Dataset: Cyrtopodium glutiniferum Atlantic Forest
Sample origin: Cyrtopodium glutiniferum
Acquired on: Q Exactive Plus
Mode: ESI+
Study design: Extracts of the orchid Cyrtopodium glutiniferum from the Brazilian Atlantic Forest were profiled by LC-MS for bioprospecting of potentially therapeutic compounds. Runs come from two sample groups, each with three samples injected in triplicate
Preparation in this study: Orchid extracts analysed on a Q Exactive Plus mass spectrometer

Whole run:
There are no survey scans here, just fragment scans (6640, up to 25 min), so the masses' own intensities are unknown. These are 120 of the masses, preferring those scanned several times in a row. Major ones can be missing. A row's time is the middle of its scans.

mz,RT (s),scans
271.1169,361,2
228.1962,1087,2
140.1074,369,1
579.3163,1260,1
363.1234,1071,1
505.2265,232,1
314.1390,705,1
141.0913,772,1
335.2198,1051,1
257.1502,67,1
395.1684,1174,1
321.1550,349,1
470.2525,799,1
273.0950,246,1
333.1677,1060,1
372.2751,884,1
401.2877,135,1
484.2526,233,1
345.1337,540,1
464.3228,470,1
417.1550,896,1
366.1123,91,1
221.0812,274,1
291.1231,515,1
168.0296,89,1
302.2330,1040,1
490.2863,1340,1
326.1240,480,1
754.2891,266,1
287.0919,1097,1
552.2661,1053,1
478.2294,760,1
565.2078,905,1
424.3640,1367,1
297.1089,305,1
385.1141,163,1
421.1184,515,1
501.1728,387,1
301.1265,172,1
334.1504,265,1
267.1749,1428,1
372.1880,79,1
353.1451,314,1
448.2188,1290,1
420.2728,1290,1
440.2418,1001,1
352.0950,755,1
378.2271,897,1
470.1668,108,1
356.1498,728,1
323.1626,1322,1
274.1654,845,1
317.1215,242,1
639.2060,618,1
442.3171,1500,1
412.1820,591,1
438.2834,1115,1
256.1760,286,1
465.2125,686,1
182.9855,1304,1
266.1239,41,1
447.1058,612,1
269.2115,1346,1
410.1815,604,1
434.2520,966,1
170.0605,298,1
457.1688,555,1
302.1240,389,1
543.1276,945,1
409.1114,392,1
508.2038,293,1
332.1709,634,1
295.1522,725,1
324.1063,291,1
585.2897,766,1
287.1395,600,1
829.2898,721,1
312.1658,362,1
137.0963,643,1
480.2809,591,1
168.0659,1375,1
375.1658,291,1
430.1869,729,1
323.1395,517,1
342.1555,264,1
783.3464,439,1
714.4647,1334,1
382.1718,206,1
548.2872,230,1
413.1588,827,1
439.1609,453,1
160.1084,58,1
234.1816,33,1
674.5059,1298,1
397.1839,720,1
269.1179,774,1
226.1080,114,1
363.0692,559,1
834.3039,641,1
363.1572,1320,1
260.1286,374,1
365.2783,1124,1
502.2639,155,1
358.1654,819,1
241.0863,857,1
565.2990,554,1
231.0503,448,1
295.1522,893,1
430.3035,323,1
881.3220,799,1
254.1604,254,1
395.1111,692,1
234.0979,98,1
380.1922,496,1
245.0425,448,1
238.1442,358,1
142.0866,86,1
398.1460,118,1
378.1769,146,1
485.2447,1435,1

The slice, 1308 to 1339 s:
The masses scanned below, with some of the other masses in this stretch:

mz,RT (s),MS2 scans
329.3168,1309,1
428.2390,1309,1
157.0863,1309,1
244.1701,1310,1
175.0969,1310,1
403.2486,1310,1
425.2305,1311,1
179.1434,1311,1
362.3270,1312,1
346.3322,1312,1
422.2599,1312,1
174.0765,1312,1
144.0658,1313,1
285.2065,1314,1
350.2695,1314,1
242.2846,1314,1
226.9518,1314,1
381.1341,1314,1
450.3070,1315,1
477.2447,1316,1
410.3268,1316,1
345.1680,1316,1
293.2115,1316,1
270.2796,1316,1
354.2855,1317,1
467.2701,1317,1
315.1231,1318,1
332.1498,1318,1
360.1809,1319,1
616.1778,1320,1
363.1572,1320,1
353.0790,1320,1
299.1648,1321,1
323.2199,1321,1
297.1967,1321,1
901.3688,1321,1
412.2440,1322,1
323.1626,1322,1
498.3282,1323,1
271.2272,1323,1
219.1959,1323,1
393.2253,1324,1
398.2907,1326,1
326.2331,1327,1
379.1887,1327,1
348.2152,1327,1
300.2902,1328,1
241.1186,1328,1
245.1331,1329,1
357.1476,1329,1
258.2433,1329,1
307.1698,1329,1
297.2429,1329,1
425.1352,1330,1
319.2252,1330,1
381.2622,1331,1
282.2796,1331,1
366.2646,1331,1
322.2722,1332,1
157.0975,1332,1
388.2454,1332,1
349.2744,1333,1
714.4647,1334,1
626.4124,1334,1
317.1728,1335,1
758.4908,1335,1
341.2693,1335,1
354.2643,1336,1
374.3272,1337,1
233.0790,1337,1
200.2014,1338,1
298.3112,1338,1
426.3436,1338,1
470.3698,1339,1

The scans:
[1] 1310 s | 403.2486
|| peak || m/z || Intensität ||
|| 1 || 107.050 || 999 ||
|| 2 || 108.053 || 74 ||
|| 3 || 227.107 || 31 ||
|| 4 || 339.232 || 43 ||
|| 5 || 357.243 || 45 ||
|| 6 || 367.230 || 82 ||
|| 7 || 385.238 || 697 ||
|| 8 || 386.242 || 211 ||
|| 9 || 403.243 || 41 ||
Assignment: Composition C24H35O5+; not identified further.
Fragment ions: m/z 107.050 C7H7O+; m/z 357.243 C23H33O3+ (CH2O2 lost); m/z 367.230 C24H31O3+ (2 H2O lost); m/z 385.238 C24H33O4+ (H2O lost)

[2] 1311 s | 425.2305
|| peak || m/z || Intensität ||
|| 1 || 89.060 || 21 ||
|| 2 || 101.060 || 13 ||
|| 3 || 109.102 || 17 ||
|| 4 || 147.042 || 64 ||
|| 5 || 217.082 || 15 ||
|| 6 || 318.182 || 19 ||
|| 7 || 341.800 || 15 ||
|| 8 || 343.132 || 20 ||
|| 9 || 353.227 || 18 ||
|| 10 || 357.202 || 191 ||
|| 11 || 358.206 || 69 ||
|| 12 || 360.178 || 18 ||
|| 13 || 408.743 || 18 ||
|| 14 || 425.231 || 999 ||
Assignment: Composition C24H34NaO5+; not identified further. This ion alone may not settle the call.

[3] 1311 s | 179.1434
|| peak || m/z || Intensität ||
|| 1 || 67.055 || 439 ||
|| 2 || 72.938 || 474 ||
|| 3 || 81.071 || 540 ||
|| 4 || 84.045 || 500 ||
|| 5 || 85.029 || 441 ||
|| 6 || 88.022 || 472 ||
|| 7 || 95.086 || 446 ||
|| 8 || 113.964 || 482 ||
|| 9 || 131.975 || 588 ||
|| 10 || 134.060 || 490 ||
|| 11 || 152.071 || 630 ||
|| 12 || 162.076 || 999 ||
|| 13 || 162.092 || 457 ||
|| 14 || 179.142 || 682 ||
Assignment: Composition C12H19O+; not identified further. Some main peaks are unassigned, so the spectrum may be mixed.

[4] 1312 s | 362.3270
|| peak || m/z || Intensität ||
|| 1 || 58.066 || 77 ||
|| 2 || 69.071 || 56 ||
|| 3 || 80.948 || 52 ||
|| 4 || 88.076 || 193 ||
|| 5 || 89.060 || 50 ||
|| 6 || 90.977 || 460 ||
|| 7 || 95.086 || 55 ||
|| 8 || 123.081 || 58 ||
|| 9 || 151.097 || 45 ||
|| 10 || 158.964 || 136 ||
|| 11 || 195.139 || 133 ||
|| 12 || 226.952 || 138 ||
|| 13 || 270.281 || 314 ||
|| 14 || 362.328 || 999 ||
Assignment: Best ion formula, uncertain: C20H44NO4+.
Fragment ions: m/z 58.066 C3H8N+; m/z 69.071 C5H9+; m/z 88.076 C4H10NO+; m/z 95.086 C7H11+; m/z 123.081 C8H11O+; m/z 151.097 C6H15O4+; m/z 195.139 C12H19O2+; m/z 270.281 C17H36NO+ (C3H8O3 lost); m/z 362.328 precursor

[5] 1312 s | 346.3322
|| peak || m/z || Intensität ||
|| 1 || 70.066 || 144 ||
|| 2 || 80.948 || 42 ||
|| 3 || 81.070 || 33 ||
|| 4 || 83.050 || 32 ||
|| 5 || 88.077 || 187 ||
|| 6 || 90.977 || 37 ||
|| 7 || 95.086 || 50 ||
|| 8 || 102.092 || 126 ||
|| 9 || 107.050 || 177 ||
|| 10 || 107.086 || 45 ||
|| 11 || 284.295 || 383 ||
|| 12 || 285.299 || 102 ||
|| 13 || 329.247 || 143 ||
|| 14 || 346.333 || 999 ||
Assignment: Best ion formula, uncertain: C20H44NO3+.
Fragment ions: m/z 70.066 C4H8N+; m/z 81.070 C6H9+; m/z 83.050 C5H7O+; m/z 88.077 C4H10NO+; m/z 95.086 C7H11+; m/z 102.092 C5H12NO+; m/z 107.086 C8H11+; m/z 284.295 C18H38NO+ (C2H6O2 lost); m/z 346.333 precursor
Ranked candidates for C20H43NO3 [M+H]+: 2-[2-(2-hydroxyethoxy)ethyl-tetradecylamino]ethanol, CCCCCCCCCCCCCCN(CCO)CCOCCO 0.15; none of these 0.85

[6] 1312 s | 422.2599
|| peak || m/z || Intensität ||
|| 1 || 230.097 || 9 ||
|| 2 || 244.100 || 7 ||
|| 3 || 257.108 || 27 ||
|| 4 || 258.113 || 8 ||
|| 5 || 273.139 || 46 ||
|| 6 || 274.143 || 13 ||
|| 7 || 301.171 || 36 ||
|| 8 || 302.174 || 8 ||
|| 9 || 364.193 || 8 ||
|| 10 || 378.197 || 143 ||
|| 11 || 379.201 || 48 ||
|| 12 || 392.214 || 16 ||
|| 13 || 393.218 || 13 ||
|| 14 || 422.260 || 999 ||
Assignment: Likely formula C29H31N3 ([M+H]+, ion C29H32N3+). Class: Benzene and substituted derivatives.
Fragment ions: m/z 230.097 C17H12N+; m/z 257.108 C18H13N2+; m/z 273.139 C19H17N2+; m/z 301.171 C21H21N2+; m/z 378.197 C26H24N3+ (C3H8 lost); m/z 392.214 C27H26N3+ (C2H6 lost); m/z 422.260 precursor
Ranked candidates: CCN=C1C=CC(=C(c2ccc(NCC)cc2)c2ccc(NCC)cc2)c2ccccc21 as [M+H]+ 0.45; victoria blue R, CCNc1ccc(C(=C2C=CC(=[N+](C)C)C=C2)c2ccc(N(C)C)cc2)c2ccccc12 as [M+H]+ 0.21; none of these 0.34

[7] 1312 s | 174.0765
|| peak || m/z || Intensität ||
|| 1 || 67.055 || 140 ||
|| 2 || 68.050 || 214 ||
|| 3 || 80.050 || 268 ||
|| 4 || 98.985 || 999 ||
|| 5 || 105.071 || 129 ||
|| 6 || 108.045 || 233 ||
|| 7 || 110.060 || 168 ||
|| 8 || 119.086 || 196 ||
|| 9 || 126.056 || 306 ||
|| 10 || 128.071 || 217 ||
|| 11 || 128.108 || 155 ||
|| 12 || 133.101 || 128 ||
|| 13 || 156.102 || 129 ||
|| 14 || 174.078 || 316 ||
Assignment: Best ion formula, uncertain: C7H12NO4+.

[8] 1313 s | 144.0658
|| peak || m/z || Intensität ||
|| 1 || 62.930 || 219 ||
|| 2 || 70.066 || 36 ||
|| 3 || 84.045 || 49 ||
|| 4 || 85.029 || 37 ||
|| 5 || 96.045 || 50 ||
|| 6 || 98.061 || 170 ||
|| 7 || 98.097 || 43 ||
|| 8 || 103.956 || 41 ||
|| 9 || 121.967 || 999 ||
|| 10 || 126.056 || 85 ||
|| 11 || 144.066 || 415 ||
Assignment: Composition C6H10NO3+; not identified further. A better scan would help confirm this. Some main peaks are unassigned, so the spectrum may be mixed.

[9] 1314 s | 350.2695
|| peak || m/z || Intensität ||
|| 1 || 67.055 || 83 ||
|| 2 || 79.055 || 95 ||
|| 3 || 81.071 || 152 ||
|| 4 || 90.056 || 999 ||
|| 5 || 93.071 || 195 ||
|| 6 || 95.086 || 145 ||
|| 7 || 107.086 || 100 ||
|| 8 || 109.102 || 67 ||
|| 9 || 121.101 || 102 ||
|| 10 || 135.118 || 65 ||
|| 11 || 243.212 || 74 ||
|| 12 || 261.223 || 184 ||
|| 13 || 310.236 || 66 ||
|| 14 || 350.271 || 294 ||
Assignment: Tentatively the lipid FA 18:3 amide of alanine (C21H35NO3, [M+H]+).
Fragment ions: m/z 67.055 C5H7+; m/z 79.055 C6H7+; m/z 81.071 C6H9+; m/z 90.056 C3H8NO2+; m/z 93.071 C7H9+; m/z 95.086 C7H11+; m/z 107.086 C8H11+; m/z 109.102 C8H13+; m/z 121.101 C9H13+; m/z 135.118 C10H15+; m/z 243.212 C18H27+; m/z 261.223 C18H29O+ (C3H7NO2 lost); m/z 350.271 precursor

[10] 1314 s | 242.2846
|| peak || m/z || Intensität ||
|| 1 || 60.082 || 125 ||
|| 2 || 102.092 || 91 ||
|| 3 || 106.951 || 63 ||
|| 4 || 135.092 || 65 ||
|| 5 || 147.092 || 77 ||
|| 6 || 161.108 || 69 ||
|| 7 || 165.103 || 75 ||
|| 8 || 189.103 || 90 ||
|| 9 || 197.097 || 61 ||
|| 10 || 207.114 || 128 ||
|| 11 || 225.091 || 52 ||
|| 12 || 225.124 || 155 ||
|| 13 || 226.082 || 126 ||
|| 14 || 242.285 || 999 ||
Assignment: Best ion formula, uncertain: C16H36N+.

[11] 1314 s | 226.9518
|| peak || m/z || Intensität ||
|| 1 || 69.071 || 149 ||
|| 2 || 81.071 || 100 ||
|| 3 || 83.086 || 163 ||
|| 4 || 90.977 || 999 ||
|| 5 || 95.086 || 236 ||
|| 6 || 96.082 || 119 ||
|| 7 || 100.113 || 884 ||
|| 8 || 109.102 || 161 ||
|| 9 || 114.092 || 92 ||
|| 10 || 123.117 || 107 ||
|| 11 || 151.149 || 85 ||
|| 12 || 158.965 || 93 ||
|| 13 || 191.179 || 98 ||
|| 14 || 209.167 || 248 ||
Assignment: Reads as salt cluster ion.

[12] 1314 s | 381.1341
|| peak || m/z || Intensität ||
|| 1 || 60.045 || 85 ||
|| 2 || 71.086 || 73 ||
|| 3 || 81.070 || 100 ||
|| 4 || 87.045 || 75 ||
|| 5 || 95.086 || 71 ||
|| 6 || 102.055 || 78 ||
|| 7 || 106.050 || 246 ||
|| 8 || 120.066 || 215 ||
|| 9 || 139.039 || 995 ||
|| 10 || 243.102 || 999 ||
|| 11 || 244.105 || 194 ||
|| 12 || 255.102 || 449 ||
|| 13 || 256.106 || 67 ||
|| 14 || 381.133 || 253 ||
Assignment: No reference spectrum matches. Formula: undetermined. By mass alone: 139.039 C7H7O3+, 120.066 C4H10NO3+, 106.050 C3H8NO3+, 102.055 C4H8NO2+, 95.086 C7H11+, 87.045 C4H7O2+, 81.070 C6H9+, 71.086 C5H11+.

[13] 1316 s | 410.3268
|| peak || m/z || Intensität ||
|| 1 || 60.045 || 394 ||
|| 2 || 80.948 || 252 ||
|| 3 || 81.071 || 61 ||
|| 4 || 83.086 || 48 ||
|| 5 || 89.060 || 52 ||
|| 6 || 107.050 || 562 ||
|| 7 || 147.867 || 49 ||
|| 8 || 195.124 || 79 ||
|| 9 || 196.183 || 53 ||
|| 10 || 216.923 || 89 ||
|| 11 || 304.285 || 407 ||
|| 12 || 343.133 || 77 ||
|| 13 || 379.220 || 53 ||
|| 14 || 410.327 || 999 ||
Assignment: Best ion formula, uncertain: C24H44NO4+.
Fragment ions: m/z 60.045 C2H6NO+; m/z 81.071 C6H9+; m/z 83.086 C6H11+; m/z 107.050 C7H7O+; m/z 410.327 precursor

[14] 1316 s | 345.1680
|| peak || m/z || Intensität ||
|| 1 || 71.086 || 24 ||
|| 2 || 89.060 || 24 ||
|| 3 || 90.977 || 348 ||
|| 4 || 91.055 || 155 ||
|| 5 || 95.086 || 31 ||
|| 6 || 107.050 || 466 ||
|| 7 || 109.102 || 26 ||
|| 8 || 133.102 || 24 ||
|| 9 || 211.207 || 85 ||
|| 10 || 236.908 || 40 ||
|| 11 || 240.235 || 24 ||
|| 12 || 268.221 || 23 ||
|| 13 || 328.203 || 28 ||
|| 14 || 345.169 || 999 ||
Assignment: Likely formula C18H26O5 ([M+Na]+, ion C18H26NaO5+).
Fragment ions: m/z 71.086 C5H11+; m/z 91.055 C7H7+; m/z 95.086 C7H11+; m/z 107.050 C7H7O+; m/z 109.102 C8H13+; m/z 133.102 C10H13+; m/z 345.169 precursor
Ranked candidates for C18H26O5 [M+Na]+: Cytosporone b, CCCCCCCC(=O)c1c(O)cc(O)cc1CC(=O)OCC 0.23; none of these 0.77

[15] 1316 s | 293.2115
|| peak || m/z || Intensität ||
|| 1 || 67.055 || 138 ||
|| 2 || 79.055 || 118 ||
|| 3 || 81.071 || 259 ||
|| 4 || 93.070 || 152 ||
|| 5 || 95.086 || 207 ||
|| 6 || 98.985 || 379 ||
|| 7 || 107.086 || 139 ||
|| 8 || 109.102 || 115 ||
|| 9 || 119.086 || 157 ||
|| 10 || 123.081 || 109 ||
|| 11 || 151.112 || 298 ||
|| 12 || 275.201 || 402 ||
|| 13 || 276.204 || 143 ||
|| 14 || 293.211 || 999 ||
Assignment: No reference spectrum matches. Formula: undetermined. Losses from the precursor: H2O to 275.201. By mass alone: 151.112 C10H15O+, 123.081 C8H11O+, 119.086 C9H11+, 109.102 C8H13+, 107.086 C8H11+, 95.086 C7H11+, 93.070 C7H9+, 81.071 C6H9+, 79.055 C6H7+, 67.055 C5H7+.

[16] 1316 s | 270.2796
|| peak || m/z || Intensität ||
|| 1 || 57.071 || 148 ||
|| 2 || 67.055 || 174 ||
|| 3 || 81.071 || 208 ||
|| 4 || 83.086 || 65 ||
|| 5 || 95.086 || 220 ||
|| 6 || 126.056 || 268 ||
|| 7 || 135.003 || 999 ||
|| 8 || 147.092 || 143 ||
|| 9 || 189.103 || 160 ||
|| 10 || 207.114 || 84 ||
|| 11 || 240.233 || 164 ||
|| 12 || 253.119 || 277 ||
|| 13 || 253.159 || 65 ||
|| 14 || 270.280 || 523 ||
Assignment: Likely formula C17H35NO ([M+H]+, ion C17H36NO+).

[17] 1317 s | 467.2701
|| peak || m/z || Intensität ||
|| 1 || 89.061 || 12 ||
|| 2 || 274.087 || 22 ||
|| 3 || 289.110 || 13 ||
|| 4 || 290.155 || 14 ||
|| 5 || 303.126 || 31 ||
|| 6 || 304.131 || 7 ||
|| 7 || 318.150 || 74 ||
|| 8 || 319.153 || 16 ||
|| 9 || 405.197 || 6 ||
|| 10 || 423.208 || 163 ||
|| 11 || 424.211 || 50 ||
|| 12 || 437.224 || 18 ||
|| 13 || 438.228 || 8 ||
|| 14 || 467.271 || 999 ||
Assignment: Likely formula C31H34N2O2 ([M+H]+, ion C31H35N2O2+).
Fragment ions: m/z 274.087 C18H12NO2+; m/z 290.155 C20H20NO+; m/z 303.126 C20H17NO2+•; m/z 318.150 C21H20NO2+; m/z 423.208 C28H27N2O2+ (C3H8 lost); m/z 437.224 C29H29N2O2+ (C2H6 lost); m/z 467.271 precursor

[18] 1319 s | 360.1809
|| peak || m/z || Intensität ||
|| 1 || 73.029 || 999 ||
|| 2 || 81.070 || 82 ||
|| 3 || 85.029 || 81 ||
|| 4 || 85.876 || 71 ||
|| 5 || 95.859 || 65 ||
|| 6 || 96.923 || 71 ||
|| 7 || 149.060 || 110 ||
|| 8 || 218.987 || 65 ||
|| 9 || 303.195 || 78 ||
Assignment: Best ion formula, uncertain: C20H26NO5+.
Fragment ions: m/z 73.029 C3H5O2+; m/z 81.070 C6H9+; m/z 85.029 C4H5O2+; m/z 149.060 C9H9O2+

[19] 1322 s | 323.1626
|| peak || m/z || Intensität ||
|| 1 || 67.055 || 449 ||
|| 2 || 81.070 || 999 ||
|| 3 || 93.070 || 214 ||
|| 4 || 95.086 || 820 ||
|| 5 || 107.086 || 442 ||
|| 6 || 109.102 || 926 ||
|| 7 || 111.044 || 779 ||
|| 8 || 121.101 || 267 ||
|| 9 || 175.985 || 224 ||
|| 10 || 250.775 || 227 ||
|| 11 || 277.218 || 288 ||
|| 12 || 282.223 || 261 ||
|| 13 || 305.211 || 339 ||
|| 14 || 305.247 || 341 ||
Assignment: Composition C16H28KO4+; not identified further. This ion alone may not settle the call.
Fragment ions: m/z 67.055 C5H7+; m/z 81.070 C6H9+; m/z 93.070 C7H9+; m/z 95.086 C7H11+; m/z 107.086 C8H11+; m/z 109.102 C8H13+; m/z 111.044 C6H7O2+; m/z 121.101 C9H13+

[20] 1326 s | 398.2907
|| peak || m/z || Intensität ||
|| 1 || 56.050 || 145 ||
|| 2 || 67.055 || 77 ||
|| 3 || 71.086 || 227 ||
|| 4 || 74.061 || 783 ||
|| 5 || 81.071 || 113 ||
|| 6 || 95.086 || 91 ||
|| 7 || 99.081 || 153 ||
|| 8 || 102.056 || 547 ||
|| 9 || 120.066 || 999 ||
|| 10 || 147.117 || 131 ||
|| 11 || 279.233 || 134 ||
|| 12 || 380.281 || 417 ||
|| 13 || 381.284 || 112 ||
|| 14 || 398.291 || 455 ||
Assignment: Level 3: related to the [M+H-H2O]+ ion of 3-hydroxyhexadecanoyl threonine, CCCCCCCCCCCCCC(O)CC(=O)NC(C(=O)O)C(C)O, with +C2H2O (+42.0106 Da). Ion formula C22H40NO5+. The scaffold is a hypothesis.
Fragment ions: m/z 56.050 C3H6N+; m/z 67.055 C5H7+; m/z 71.086 C5H11+; m/z 74.061 C3H8NO+; m/z 81.071 C6H9+; m/z 95.086 C7H11+; m/z 99.081 C6H11O+; m/z 102.056 C4H8NO2+; m/z 120.066 C4H10NO3+; m/z 279.233 C18H31O2+; m/z 380.281 C22H38NO4+ (H2O lost); m/z 398.291 precursor

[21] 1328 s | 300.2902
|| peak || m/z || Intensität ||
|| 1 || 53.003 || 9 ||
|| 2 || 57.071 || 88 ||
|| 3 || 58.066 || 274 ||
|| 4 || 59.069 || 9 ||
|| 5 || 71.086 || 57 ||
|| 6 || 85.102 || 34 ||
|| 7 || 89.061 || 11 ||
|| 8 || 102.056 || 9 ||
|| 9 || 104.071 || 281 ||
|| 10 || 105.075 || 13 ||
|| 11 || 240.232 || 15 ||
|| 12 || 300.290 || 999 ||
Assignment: Composition C18H38NO2+; not identified further.
Fragment ions: m/z 57.071 C4H9+; m/z 58.066 C3H8N+; m/z 71.086 C5H11+; m/z 85.102 C6H13+; m/z 104.071 C4H10NO2+; m/z 300.290 precursor
Ranked candidates: laurcetium, CCCCCCCCCCCC[N+](C)(C)CC(=O)OCC as [M]+ 0.06; carboxymethyl-dimethyl-tetradecylazanium, CCCCCCCCCCCCCC[N+](C)(C)CC(=O)O as [M+H]+ 0.04; none of these 0.90

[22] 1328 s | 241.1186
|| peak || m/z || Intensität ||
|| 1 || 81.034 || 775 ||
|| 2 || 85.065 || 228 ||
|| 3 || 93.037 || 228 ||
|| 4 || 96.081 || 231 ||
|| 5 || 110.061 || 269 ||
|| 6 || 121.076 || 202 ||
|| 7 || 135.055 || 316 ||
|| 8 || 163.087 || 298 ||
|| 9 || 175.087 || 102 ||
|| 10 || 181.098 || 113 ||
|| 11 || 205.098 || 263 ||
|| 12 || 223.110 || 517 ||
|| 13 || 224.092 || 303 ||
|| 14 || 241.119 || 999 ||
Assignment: Composition C11H17N2O4+; not identified further.
Fragment ions: m/z 81.034 C5H5O+; m/z 85.065 C5H9O+; m/z 96.081 C6H10N+; m/z 110.061 C6H8NO+; m/z 121.076 C7H9N2+; m/z 135.055 C7H7N2O+; m/z 163.087 C9H11N2O+ (C2H6O3 lost); m/z 175.087 C10H11N2O+; m/z 181.098 C9H13N2O2+ (C2H4O2 lost); m/z 205.098 C11H13N2O2+ (2 H2O lost); m/z 223.110 C11H15N2O3+ (H2O lost); m/z 224.092 C11H14NO4+ (NH3 lost); m/z 241.119 precursor

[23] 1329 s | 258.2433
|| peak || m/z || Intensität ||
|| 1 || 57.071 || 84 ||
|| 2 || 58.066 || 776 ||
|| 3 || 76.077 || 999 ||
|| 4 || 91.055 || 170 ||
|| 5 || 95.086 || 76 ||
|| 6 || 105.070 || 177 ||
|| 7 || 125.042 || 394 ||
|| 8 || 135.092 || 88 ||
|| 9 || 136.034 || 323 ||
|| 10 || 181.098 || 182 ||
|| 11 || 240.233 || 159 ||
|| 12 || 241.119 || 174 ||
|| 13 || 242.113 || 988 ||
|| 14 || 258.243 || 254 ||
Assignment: Likely formula C15H31NO2 ([M+H]+, ion C15H32NO2+). Class: Fatty Acyls.
Fragment ions: m/z 57.071 C4H9+; m/z 58.066 C3H8N+; m/z 76.077 C3H10NO+; m/z 91.055 C7H7+; m/z 95.086 C7H11+; m/z 105.070 C8H9+; m/z 240.233 C15H30NO+ (H2O lost); m/z 258.243 precursor
Ranked candidates for C15H31NO2 [M+H]+: Lauric isopropanolamide, CCCCCCCCCCCC(=O)NCC(C)O 0.10; none of these 0.90

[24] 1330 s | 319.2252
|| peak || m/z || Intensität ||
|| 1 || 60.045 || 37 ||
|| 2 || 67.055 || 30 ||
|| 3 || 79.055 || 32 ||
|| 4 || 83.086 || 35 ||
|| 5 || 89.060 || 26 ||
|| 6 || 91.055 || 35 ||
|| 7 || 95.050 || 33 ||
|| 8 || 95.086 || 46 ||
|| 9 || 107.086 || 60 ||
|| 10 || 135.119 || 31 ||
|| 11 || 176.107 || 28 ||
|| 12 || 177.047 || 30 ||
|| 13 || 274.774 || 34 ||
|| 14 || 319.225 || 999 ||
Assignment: Composition C18H32NaO3+; not identified further. This ion alone may not settle the call.
Fragment ions: m/z 67.055 C5H7+; m/z 79.055 C6H7+; m/z 83.086 C6H11+; m/z 91.055 C7H7+; m/z 95.050 C6H7O+; m/z 95.086 C7H11+; m/z 107.086 C8H11+; m/z 319.225 precursor

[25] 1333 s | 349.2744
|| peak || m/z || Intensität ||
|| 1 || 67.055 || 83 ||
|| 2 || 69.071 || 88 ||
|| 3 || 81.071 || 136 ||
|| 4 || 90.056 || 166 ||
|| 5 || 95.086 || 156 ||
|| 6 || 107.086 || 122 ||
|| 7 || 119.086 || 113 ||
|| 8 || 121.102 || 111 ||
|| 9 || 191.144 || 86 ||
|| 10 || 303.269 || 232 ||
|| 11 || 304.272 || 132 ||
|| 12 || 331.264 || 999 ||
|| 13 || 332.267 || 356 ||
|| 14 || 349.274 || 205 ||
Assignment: Likely formula C22H36O3 ([M+H]+, ion C22H37O3+).
Fragment ions: m/z 67.055 C5H7+; m/z 69.071 C5H9+; m/z 81.071 C6H9+; m/z 95.086 C7H11+; m/z 107.086 C8H11+; m/z 119.086 C9H11+; m/z 121.102 C9H13+; m/z 191.144 C13H19O+; m/z 331.264 C22H35O2+ (H2O lost); m/z 349.274 precursor

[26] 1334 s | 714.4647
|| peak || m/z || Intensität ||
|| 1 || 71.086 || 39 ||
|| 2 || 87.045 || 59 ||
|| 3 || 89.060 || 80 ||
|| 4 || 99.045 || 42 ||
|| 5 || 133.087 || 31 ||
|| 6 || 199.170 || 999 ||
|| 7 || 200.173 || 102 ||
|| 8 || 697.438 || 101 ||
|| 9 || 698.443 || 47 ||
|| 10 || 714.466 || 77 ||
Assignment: Likely formula C34H64O14 ([M+NH4]+, ion C34H68NO14+).
Fragment ions: m/z 87.045 C4H7O2+; m/z 89.060 C4H9O2+; m/z 99.045 C5H7O2+; m/z 199.170 C12H23O2+; m/z 714.466 precursor

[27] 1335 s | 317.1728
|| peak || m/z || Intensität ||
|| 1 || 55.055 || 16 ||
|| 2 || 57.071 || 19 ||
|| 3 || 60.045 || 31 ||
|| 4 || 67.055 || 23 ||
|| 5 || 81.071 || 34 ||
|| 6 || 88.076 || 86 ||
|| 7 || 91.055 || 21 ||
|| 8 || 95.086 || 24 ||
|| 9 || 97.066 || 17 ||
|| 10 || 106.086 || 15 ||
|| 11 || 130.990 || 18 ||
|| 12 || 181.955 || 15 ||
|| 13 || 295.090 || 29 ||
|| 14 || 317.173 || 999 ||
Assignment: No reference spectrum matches. Formula: undetermined. By mass alone: 97.066 C6H9O+, 95.086 C7H11+, 91.055 C7H7+, 88.076 C4H10NO+, 81.071 C6H9+, 67.055 C5H7+, 57.071 C4H9+, 55.055 C4H7+. Possible markers: 91.055 (benzyl or tropylium).

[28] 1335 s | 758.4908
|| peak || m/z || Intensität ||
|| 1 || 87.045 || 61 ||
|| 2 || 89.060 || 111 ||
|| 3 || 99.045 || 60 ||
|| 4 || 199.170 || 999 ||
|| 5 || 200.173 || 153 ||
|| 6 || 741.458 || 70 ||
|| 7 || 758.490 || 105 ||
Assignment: Likely formula C36H68O15 ([M+NH4]+, ion C36H72NO15+).
Fragment ions: m/z 87.045 C4H7O2+; m/z 89.060 C4H9O2+; m/z 99.045 C5H7O2+; m/z 199.170 C12H23O2+; m/z 758.490 precursor
Ranked candidates for C36H68O15 [M+NH4]+: CCCCCCCCCC(=O)OCCOCCOCCOCCOCCOCCOCCOCCOCCOCCOC(=O)CCCCC(=O)O 0.43; none of these 0.57

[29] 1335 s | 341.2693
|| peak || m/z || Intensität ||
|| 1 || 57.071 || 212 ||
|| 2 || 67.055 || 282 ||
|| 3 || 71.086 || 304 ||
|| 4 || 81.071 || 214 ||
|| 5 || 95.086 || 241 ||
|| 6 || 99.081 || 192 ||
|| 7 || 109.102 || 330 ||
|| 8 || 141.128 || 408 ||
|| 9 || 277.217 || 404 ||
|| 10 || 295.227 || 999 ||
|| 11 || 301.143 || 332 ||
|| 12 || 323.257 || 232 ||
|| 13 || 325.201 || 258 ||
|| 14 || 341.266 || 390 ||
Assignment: Likely formula C20H36O4 ([M+H]+, ion C20H37O4+).
Fragment ions: m/z 57.071 C4H9+; m/z 67.055 C5H7+; m/z 71.086 C5H11+; m/z 81.071 C6H9+; m/z 95.086 C7H11+; m/z 99.081 C6H11O+; m/z 109.102 C8H13+; m/z 141.128 C9H17O+; m/z 277.217 C18H29O2+; m/z 295.227 C18H31O3+ (C2H6O lost)

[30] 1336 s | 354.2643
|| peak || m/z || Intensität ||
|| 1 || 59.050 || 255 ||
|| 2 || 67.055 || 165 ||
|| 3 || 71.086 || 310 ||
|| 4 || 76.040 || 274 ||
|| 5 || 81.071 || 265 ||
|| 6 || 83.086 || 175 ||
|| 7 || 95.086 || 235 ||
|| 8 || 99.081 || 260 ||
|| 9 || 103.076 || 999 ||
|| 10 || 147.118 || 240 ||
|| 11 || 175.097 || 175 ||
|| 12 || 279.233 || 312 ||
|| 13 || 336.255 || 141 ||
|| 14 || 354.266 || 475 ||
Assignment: Tentatively the lipid FA 18:2;O amide of glycine (C20H35NO4, [M+H]+).
Fragment ions: m/z 59.050 C3H7O+; m/z 67.055 C5H7+; m/z 71.086 C5H11+; m/z 76.040 C2H6NO2+; m/z 81.071 C6H9+; m/z 83.086 C6H11+; m/z 95.086 C7H11+; m/z 99.081 C6H11O+; m/z 103.076 C5H11O2+; m/z 147.118 C11H15+; m/z 175.097 C8H15O4+; m/z 279.233 C18H31O2+ (C2H5NO2 lost); m/z 336.255 C20H34NO3+ (H2O lost); m/z 354.266 precursor

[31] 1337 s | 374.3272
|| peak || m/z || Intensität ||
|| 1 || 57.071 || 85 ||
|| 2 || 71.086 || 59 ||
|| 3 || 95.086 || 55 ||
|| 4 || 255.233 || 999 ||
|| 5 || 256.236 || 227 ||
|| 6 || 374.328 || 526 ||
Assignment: [M]+ of C21H44NO4; a weak lead is bis(2-hydroxyethyl)-methyl-(2-tetradecanoyloxyethyl)azanium, CCCCCCCCCCCCCC(=O)OCC[N+](C)(CCO)CCO or something close to it.
Fragment ions: m/z 57.071 C4H9+; m/z 71.086 C5H11+; m/z 95.086 C7H11+; m/z 255.233 C16H31O2+; m/z 374.328 precursor

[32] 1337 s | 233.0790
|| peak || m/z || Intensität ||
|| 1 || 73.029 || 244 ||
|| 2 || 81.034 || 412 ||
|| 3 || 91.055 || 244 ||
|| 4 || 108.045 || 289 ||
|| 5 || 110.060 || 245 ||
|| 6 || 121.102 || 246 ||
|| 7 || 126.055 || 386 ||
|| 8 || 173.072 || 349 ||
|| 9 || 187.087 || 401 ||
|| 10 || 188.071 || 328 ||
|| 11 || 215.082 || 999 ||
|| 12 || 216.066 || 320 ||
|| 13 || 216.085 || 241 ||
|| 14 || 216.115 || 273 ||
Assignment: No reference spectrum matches. Formula: undetermined. By mass alone: 126.055 C6H8NO2+, 121.102 C9H13+, 110.060 C6H8NO+, 108.045 C6H6NO+, 91.055 C7H7+, 81.034 C5H5O+, 73.029 C3H5O2+. Possible markers: 91.055 (benzyl or tropylium).

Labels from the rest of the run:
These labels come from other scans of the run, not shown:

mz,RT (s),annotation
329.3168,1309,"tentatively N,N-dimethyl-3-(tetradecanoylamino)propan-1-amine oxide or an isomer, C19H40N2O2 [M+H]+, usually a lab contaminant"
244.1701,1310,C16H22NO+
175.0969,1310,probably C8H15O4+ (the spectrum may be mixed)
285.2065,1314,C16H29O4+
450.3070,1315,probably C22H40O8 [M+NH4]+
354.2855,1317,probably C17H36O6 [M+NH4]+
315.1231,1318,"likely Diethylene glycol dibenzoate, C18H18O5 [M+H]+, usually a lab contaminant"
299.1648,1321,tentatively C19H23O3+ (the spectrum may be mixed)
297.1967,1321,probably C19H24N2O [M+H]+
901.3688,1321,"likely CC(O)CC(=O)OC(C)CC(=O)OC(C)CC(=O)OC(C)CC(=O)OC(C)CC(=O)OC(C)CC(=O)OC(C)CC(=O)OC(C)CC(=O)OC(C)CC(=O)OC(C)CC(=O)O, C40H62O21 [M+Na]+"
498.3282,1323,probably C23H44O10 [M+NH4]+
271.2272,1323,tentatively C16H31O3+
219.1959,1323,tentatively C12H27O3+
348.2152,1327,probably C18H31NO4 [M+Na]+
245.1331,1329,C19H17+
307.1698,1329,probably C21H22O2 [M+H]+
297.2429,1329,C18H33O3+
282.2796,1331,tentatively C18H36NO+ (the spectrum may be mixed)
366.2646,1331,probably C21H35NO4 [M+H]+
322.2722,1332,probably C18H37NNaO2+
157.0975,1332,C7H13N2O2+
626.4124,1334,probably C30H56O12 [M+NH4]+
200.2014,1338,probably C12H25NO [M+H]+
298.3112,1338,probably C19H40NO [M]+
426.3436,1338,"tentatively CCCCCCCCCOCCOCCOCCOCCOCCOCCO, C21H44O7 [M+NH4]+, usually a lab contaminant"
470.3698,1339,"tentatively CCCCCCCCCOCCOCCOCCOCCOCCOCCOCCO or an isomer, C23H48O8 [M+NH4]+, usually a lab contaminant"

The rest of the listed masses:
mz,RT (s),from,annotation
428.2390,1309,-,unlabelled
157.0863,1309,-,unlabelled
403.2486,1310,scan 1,C24H35O5+
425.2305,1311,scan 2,probably C24H34NaO5+
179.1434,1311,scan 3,probably C12H19O+ (the spectrum may be mixed)
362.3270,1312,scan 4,tentatively C20H44NO4+
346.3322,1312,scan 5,tentatively C20H44NO3+
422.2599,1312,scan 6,probably C29H31N3 [M+H]+
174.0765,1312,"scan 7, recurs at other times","tentatively C7H12NO4+ (perhaps background, or a peak's tail)"
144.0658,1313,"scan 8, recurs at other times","probably C6H10NO3+ (the spectrum may be mixed) (perhaps background, or a peak's tail)"
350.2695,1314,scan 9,"tentatively FA 18:3 amide of alanine, C21H35NO3 [M+H]+"
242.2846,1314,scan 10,tentatively C16H36N+
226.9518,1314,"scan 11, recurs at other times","probably a salt cluster ion (perhaps background, or a peak's tail)"
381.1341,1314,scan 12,unlabelled
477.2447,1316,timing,probably [M+2Na-H]+ of the molecule that gives 450.3070 (C22H40O8)
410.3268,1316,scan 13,tentatively C24H44NO4+
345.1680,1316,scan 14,probably C18H26O5 [M+Na]+
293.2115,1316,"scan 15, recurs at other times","unlabelled (perhaps background, or a peak's tail)"
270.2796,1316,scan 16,probably C17H35NO [M+H]+
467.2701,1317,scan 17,probably C31H34N2O2 [M+H]+
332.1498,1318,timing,"probably [M+NH4]+ of the molecule that gives 315.1231 (likely Diethylene glycol dibenzoate), usually a lab contaminant"
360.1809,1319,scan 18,tentatively C20H26NO5+
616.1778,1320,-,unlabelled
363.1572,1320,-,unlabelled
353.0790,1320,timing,"probably [M+K]+ of the molecule that gives 315.1231 (likely Diethylene glycol dibenzoate), usually a lab contaminant"
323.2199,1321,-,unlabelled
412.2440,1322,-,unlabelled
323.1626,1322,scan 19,probably C16H28KO4+
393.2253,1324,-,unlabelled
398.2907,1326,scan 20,C22H40NO5+
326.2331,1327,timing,probably [M+H]+ of the molecule that gives 348.2152 (C18H31NO4)
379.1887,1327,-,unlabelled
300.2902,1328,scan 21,C18H38NO2+
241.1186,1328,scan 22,C11H17N2O4+
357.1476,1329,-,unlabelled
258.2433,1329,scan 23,probably C15H31NO2 [M+H]+
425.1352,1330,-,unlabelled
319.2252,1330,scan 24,probably C18H32NaO3+
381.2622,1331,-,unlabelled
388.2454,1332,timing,probably [M+Na]+ of the molecule that gives 366.2646 (C21H35NO4)
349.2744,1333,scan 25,probably C22H36O3 [M+H]+
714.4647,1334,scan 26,probably C34H64O14 [M+NH4]+
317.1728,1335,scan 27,unlabelled
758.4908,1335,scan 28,probably C36H68O15 [M+NH4]+
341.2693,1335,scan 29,probably C20H36O4 [M+H]+
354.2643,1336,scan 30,"tentatively FA 18:2;O amide of glycine, C20H35NO4 [M+H]+"
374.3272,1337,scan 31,"tentatively bis(2-hydroxyethyl)-methyl-(2-tetradecanoyloxyethyl)azanium or an isomer, C21H44NO4 [M]+, usually a lab contaminant"
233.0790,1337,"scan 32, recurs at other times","unlabelled (perhaps background, or a peak's tail)"

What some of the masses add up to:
- At 1315 s, 2 masses probably come from one molecule, C22H40O8: 450.3070 [M+NH4]+ and 477.2447 [M+2Na-H]+.
- At 1318 s, 3 masses probably come from one molecule, likely Diethylene glycol dibenzoate (C18H18O5), usually a lab contaminant: 315.1231 [M+H]+, 332.1498 [M+NH4]+ and 353.0790 [M+K]+.
- At 1327 s, 2 masses probably come from one molecule, C18H31NO4: 348.2152 [M+Na]+ and 326.2331 [M+H]+.
- At 1331 s, 2 masses probably come from one molecule, C21H35NO4: 366.2646 [M+H]+ and 388.2454 [M+Na]+.